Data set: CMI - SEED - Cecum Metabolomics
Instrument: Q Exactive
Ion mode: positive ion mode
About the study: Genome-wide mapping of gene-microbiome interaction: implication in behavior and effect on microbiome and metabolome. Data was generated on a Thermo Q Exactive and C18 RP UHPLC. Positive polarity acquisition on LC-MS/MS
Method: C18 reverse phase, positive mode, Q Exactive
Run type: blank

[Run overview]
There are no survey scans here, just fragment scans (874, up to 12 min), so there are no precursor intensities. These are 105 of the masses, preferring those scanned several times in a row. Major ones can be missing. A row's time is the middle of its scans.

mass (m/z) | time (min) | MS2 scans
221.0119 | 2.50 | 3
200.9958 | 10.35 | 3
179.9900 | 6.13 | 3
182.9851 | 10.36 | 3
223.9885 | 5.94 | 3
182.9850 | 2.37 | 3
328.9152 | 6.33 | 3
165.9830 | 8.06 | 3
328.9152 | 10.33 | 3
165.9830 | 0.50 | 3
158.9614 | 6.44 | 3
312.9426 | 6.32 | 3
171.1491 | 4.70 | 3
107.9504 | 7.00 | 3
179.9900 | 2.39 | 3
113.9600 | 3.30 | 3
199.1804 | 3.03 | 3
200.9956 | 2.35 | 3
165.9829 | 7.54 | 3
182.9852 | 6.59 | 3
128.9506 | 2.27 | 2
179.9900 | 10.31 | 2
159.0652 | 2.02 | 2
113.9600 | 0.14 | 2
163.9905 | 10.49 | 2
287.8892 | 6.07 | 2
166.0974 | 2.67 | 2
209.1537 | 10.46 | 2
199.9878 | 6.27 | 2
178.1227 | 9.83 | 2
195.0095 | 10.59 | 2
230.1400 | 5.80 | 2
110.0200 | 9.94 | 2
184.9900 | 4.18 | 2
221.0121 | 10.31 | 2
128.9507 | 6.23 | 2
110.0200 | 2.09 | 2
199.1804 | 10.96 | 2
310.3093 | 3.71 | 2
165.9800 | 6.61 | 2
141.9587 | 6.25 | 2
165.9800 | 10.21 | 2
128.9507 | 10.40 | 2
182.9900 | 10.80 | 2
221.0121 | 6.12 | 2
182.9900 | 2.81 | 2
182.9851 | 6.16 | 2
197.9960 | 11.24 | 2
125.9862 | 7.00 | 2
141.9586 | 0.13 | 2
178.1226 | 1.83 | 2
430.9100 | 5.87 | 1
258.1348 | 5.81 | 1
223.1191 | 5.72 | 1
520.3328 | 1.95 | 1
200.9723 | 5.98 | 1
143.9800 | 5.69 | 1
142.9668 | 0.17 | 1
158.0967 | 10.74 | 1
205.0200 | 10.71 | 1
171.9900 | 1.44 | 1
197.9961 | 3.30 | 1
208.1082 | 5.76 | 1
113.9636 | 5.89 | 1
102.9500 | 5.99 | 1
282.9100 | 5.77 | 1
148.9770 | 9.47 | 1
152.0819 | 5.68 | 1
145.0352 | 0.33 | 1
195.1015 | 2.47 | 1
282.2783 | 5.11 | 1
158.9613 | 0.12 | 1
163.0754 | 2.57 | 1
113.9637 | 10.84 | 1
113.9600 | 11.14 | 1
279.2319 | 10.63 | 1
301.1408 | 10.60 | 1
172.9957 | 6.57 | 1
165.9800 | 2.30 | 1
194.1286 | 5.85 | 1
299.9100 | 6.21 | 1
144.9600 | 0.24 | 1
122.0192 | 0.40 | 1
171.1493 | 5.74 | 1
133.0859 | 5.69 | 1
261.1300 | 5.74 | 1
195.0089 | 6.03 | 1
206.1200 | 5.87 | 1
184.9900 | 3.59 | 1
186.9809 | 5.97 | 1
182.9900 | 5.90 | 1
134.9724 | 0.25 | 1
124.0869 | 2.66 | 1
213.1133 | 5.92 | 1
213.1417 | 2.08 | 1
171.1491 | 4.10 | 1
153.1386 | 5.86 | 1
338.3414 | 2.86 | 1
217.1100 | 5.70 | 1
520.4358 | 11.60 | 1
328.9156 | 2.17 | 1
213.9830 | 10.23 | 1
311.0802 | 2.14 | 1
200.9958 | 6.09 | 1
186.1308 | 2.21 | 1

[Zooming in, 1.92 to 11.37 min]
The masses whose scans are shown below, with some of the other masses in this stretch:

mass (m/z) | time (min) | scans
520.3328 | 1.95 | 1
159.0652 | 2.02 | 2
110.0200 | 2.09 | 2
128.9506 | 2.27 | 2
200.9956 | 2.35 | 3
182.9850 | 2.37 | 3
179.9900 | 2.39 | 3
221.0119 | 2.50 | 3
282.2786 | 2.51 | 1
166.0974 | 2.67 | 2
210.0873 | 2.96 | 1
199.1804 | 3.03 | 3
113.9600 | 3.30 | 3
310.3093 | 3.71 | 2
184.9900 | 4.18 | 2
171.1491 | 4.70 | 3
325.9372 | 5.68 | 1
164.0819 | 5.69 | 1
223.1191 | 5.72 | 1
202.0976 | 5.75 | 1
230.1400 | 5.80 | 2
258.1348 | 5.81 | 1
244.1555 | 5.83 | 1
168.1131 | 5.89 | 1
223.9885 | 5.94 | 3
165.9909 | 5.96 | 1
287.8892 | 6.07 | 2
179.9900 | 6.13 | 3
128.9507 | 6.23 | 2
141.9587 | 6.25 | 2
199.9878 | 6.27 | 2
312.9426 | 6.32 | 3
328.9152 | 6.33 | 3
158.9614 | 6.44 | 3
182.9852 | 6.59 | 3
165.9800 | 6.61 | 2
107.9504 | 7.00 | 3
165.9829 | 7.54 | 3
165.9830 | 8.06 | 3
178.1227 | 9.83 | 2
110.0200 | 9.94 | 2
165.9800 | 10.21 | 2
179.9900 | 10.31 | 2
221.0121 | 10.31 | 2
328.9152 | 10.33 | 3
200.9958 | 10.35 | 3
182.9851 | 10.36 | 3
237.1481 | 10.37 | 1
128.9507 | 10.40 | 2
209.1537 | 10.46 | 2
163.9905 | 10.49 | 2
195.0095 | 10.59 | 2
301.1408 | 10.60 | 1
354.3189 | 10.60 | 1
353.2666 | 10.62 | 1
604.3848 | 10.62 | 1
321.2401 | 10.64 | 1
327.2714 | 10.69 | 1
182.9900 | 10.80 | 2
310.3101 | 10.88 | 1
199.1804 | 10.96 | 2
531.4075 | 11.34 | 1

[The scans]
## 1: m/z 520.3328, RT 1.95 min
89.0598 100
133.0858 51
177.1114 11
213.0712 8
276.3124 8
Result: [M+NH4]+ of C22H46O12, probably undecaethylene glycol, OCCOCCOCCOCCOCCOCCOCCOCCOCCOCCOCCO.
Fragment ions:
  89.0598 C4H9O2+
  133.0858 C6H13O3+
  177.1114 C8H17O4+
Chance of each structure for C22H46O12 [M+NH4]+:
  undecaethylene glycol, OCCOCCOCCOCCOCCOCCOCCOCCOCCOCCOCCO (0.89)
  something else (0.11)

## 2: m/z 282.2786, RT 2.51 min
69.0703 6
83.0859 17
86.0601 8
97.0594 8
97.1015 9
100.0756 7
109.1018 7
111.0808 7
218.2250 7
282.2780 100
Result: Tentatively the lipid FA 18:1 amide (C18H35NO, [M+H]+).
Fragment ions:
  69.0703 C5H9+
  83.0859 C6H11+
  86.0601 C4H8NO+
  97.1015 C7H13+
  100.0756 C5H10NO+
  109.1018 C8H13+
  111.0808 C7H11O+
  282.2780 C18H36NO+ precursor

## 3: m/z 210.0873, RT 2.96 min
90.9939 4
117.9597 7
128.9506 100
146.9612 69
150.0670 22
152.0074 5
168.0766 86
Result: Ion C9H12N3O3+, likely [M+H]+ of C9H11N3O3; structure open. Some main peaks are unassigned, so the spectrum may be mixed.

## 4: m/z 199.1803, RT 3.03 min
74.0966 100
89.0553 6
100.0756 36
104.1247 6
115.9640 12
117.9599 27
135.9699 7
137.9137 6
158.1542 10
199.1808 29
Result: Ion C11H23N2O+, likely [M+H]+ of C11H22N2O; structure open. A better scan would help confirm this.
Fragment ions:
  74.0966 C4H12N+
  100.0756 C5H10NO+ loss of C6H13N
  158.1542 C9H20NO+ loss of C2H3N
  199.1808 C11H23N2O+ precursor
Chance of each structure for C11H22N2O [M+H]+:
  3-cyclohexyl-1,1-diethylurea, CCN(CC)C(=O)NC1CCCCC1 (0.35)
  something else (0.65)

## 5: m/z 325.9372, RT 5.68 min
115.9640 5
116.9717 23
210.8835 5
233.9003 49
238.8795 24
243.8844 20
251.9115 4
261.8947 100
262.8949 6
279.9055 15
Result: Reads as inorganic or metal-containing ion.

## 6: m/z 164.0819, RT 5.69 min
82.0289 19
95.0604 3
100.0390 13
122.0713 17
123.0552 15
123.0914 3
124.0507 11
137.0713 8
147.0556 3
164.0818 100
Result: The ion is C8H10N3O+.
Fragment ions:
  82.0289 C4H4NO+ loss of C4H6N2
  95.0604 C5H7N2+ loss of C3H3NO
  122.0713 C6H8N3+ loss of C2H2O
  123.0552 C6H7N2O+ loss of C2H3N
  124.0507 C5H6N3O+ loss of C3H4
  137.0713 C7H9N2O+ loss of HCN
  147.0556 C8H7N2O+ loss of NH3
  164.0818 C8H10N3O+ precursor

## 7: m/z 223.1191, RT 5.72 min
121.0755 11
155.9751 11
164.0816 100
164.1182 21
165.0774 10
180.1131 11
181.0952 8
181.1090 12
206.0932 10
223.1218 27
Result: Tentative composition C10H15N4O2+.
Fragment ions:
  121.0755 C7H9N2+
  164.0816 C8H10N3O+ loss of C2H5NO
  164.1182 C9H14N3+ loss of CHNO2
  165.0774 C7H9N4O+ loss of C3H6O
  180.1131 C9H14N3O+ loss of HNCO
  181.1090 C8H13N4O+ loss of C2H2O
  206.0932 C10H12N3O2+ loss of NH3

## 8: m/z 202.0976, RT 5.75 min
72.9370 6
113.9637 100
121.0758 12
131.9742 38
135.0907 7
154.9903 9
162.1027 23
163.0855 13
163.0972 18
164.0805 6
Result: No confident match or formula.

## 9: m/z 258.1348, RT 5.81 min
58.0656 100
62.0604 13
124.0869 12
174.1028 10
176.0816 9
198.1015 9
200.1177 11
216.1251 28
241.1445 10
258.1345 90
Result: Mass differences fit C2H2O to 216.1251.

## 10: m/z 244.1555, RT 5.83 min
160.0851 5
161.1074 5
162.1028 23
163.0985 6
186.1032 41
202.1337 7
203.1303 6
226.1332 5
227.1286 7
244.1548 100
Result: Ion C13H18N5+, likely [M+H]+ of C13H17N5; structure open.
Fragment ions:
  161.1074 C10H13N2+ loss of C3H5N3
  162.1028 C9H12N3+ loss of C4H6N2
  163.0985 C8H11N4+ loss of C5H7N
  186.1032 C11H12N3+ loss of C2H6N2
  202.1337 C12H16N3+ loss of CH2N2
  227.1286 C13H15N4+ loss of NH3
  244.1548 C13H18N5+ precursor

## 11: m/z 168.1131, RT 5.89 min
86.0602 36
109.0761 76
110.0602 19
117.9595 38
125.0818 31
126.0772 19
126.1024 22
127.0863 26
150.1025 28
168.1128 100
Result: The ion is C8H14N3O+.
Fragment ions:
  86.0602 C4H8NO+ loss of C4H6N2
  109.0761 C6H9N2+ loss of C2H5NO
  110.0602 C6H8NO+ loss of C2H6N2
  126.1024 C6H12N3+ loss of C2H2O
  127.0863 C6H11N2O+ loss of C2H3N
  150.1025 C8H12N3+ loss of H2O
  168.1128 C8H14N3O+ precursor

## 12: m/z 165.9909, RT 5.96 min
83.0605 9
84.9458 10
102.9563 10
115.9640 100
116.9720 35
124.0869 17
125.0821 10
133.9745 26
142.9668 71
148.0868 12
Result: Reads as inorganic or metal-containing ion.

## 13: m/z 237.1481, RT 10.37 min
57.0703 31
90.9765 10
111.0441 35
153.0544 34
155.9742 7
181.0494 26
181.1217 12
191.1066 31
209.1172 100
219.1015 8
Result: The ion is C14H21O3+.
Fragment ions:
  57.0703 C4H9+
  111.0441 C6H7O2+
  153.0544 C8H9O3+ loss of C6H12
  181.1217 C11H17O2+ loss of C3H4O
  191.1066 C12H15O2+ loss of C2H6O
  209.1172 C12H17O3+ loss of C2H4

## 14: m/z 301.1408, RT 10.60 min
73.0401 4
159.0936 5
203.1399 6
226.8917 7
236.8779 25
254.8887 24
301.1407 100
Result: Tentative composition C16H22NaO4+.

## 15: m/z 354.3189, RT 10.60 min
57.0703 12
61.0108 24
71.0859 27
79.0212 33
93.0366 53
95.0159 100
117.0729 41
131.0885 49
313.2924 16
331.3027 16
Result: Unassigned.

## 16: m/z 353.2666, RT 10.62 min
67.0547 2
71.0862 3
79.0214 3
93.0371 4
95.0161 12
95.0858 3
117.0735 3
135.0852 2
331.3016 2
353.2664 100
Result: No annotation.

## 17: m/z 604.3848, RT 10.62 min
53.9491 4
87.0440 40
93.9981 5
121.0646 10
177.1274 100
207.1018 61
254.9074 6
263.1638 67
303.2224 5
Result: [M+NH4]+ of C34H50O8: Cc1cc(CCC(=O)OCCOCCOCCOC(=O)CCc2cc(C)c(O)c(C(C)(C)C)c2)cc(C(C)(C)C)c1O, or an isomer much like it.
Fragment ions:
  87.0440 C4H7O2+
  121.0646 C8H9O+
  177.1274 C12H17O+
  207.1018 C12H15O3+
  263.1638 C16H23O3+
Chance of each structure for C34H50O8 [M+NH4]+:
  Cc1cc(CCC(=O)OCCOCCOCCOC(=O)CCc2cc(C)c(O)c(C(C)(C)C)c2)cc(C(C)(C)C)c1O (0.48)
  something else (0.52)

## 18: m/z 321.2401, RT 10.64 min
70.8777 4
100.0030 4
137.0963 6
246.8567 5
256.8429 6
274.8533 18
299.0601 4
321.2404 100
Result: No confident match or formula.

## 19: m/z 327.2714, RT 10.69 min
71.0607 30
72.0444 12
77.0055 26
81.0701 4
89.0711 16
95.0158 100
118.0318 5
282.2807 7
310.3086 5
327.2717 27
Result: Unknown.

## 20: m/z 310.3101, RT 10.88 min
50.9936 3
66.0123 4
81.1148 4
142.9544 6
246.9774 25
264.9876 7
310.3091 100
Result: The ion is C20H40NO+. May be an in-source fragment.

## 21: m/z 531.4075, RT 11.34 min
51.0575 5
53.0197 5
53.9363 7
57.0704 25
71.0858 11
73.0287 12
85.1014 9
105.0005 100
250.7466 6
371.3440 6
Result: [M+H]+ of C30H58O5S; probably CCCCCCCCCCCCOC(=O)CCSCCC(=O)OCCCCCCC(O)CCCCC or a near isomer. Class: Carboxylic acids and derivatives.
Fragment ions:
  57.0704 C4H9+
  71.0858 C5H11+
  73.0287 C3H5O2+
  85.1014 C6H13+
  105.0005 C3H5O2S+

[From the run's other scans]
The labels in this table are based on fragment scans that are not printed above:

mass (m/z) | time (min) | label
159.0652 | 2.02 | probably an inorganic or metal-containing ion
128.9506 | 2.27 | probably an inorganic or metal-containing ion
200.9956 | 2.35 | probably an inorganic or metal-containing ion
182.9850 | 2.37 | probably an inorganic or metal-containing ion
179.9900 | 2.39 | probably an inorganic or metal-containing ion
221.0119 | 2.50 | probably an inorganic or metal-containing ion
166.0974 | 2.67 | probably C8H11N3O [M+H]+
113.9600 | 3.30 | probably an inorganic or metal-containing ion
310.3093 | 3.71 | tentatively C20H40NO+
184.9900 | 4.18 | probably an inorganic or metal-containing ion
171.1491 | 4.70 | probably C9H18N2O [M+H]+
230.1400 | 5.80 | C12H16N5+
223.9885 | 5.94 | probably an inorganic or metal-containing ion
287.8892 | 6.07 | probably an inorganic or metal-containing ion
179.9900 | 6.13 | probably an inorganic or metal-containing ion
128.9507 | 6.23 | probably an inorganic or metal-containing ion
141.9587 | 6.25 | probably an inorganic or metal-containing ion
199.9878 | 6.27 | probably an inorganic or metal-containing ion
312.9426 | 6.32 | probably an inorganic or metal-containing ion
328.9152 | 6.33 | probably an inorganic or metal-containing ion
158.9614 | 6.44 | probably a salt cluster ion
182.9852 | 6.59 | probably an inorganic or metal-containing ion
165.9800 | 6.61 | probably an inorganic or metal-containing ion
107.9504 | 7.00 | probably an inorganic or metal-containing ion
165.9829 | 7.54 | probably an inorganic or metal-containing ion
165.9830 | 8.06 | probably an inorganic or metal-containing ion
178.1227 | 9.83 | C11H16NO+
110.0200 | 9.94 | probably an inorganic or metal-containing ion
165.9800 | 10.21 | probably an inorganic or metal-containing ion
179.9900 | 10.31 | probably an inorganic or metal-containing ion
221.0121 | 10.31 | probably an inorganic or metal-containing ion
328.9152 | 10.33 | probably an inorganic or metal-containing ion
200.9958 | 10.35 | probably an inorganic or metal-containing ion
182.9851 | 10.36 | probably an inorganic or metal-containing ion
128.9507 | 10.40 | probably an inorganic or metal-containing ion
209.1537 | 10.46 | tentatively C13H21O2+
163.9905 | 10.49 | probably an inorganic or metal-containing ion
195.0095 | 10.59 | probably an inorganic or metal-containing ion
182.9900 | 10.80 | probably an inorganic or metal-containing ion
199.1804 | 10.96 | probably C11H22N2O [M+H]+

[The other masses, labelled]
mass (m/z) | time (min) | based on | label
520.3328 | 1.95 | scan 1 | likely undecaethylene glycol, C22H46O12 [M+NH4]+, usually a lab contaminant
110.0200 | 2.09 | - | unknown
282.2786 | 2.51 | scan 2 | tentatively FA 18:1 amide, C18H35NO [M+H]+, usually a lab contaminant
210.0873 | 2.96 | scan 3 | probably C9H11N3O3 [M+H]+ (the spectrum may be mixed)
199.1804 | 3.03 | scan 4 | probably C11H22N2O [M+H]+
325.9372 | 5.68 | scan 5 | probably an inorganic or metal-containing ion
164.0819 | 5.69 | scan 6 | C8H10N3O+
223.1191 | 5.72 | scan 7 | tentatively C10H15N4O2+
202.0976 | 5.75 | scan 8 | unknown
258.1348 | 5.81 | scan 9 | unknown
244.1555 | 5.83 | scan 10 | probably C13H17N5 [M+H]+
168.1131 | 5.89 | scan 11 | C8H14N3O+
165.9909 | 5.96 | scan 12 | probably an inorganic or metal-containing ion
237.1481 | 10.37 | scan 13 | C14H21O3+
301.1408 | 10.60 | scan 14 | tentatively C16H22NaO4+
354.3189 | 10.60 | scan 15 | unknown
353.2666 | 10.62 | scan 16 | unknown
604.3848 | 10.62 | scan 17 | Cc1cc(CCC(=O)OCCOCCOCCOC(=O)CCc2cc(C)c(O)c(C(C)(C)C)c2)cc(C(C)(C)C)c1O or an isomer, C34H50O8 [M+NH4]+, usually a lab contaminant
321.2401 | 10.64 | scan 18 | unknown
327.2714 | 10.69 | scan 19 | unknown
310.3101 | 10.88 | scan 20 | probably C20H40NO+
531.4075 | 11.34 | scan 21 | likely CCCCCCCCCCCCOC(=O)CCSCCC(=O)OCCCCCCC(O)CCCCC or an isomer, C30H58O5S [M+H]+, usually a lab contaminant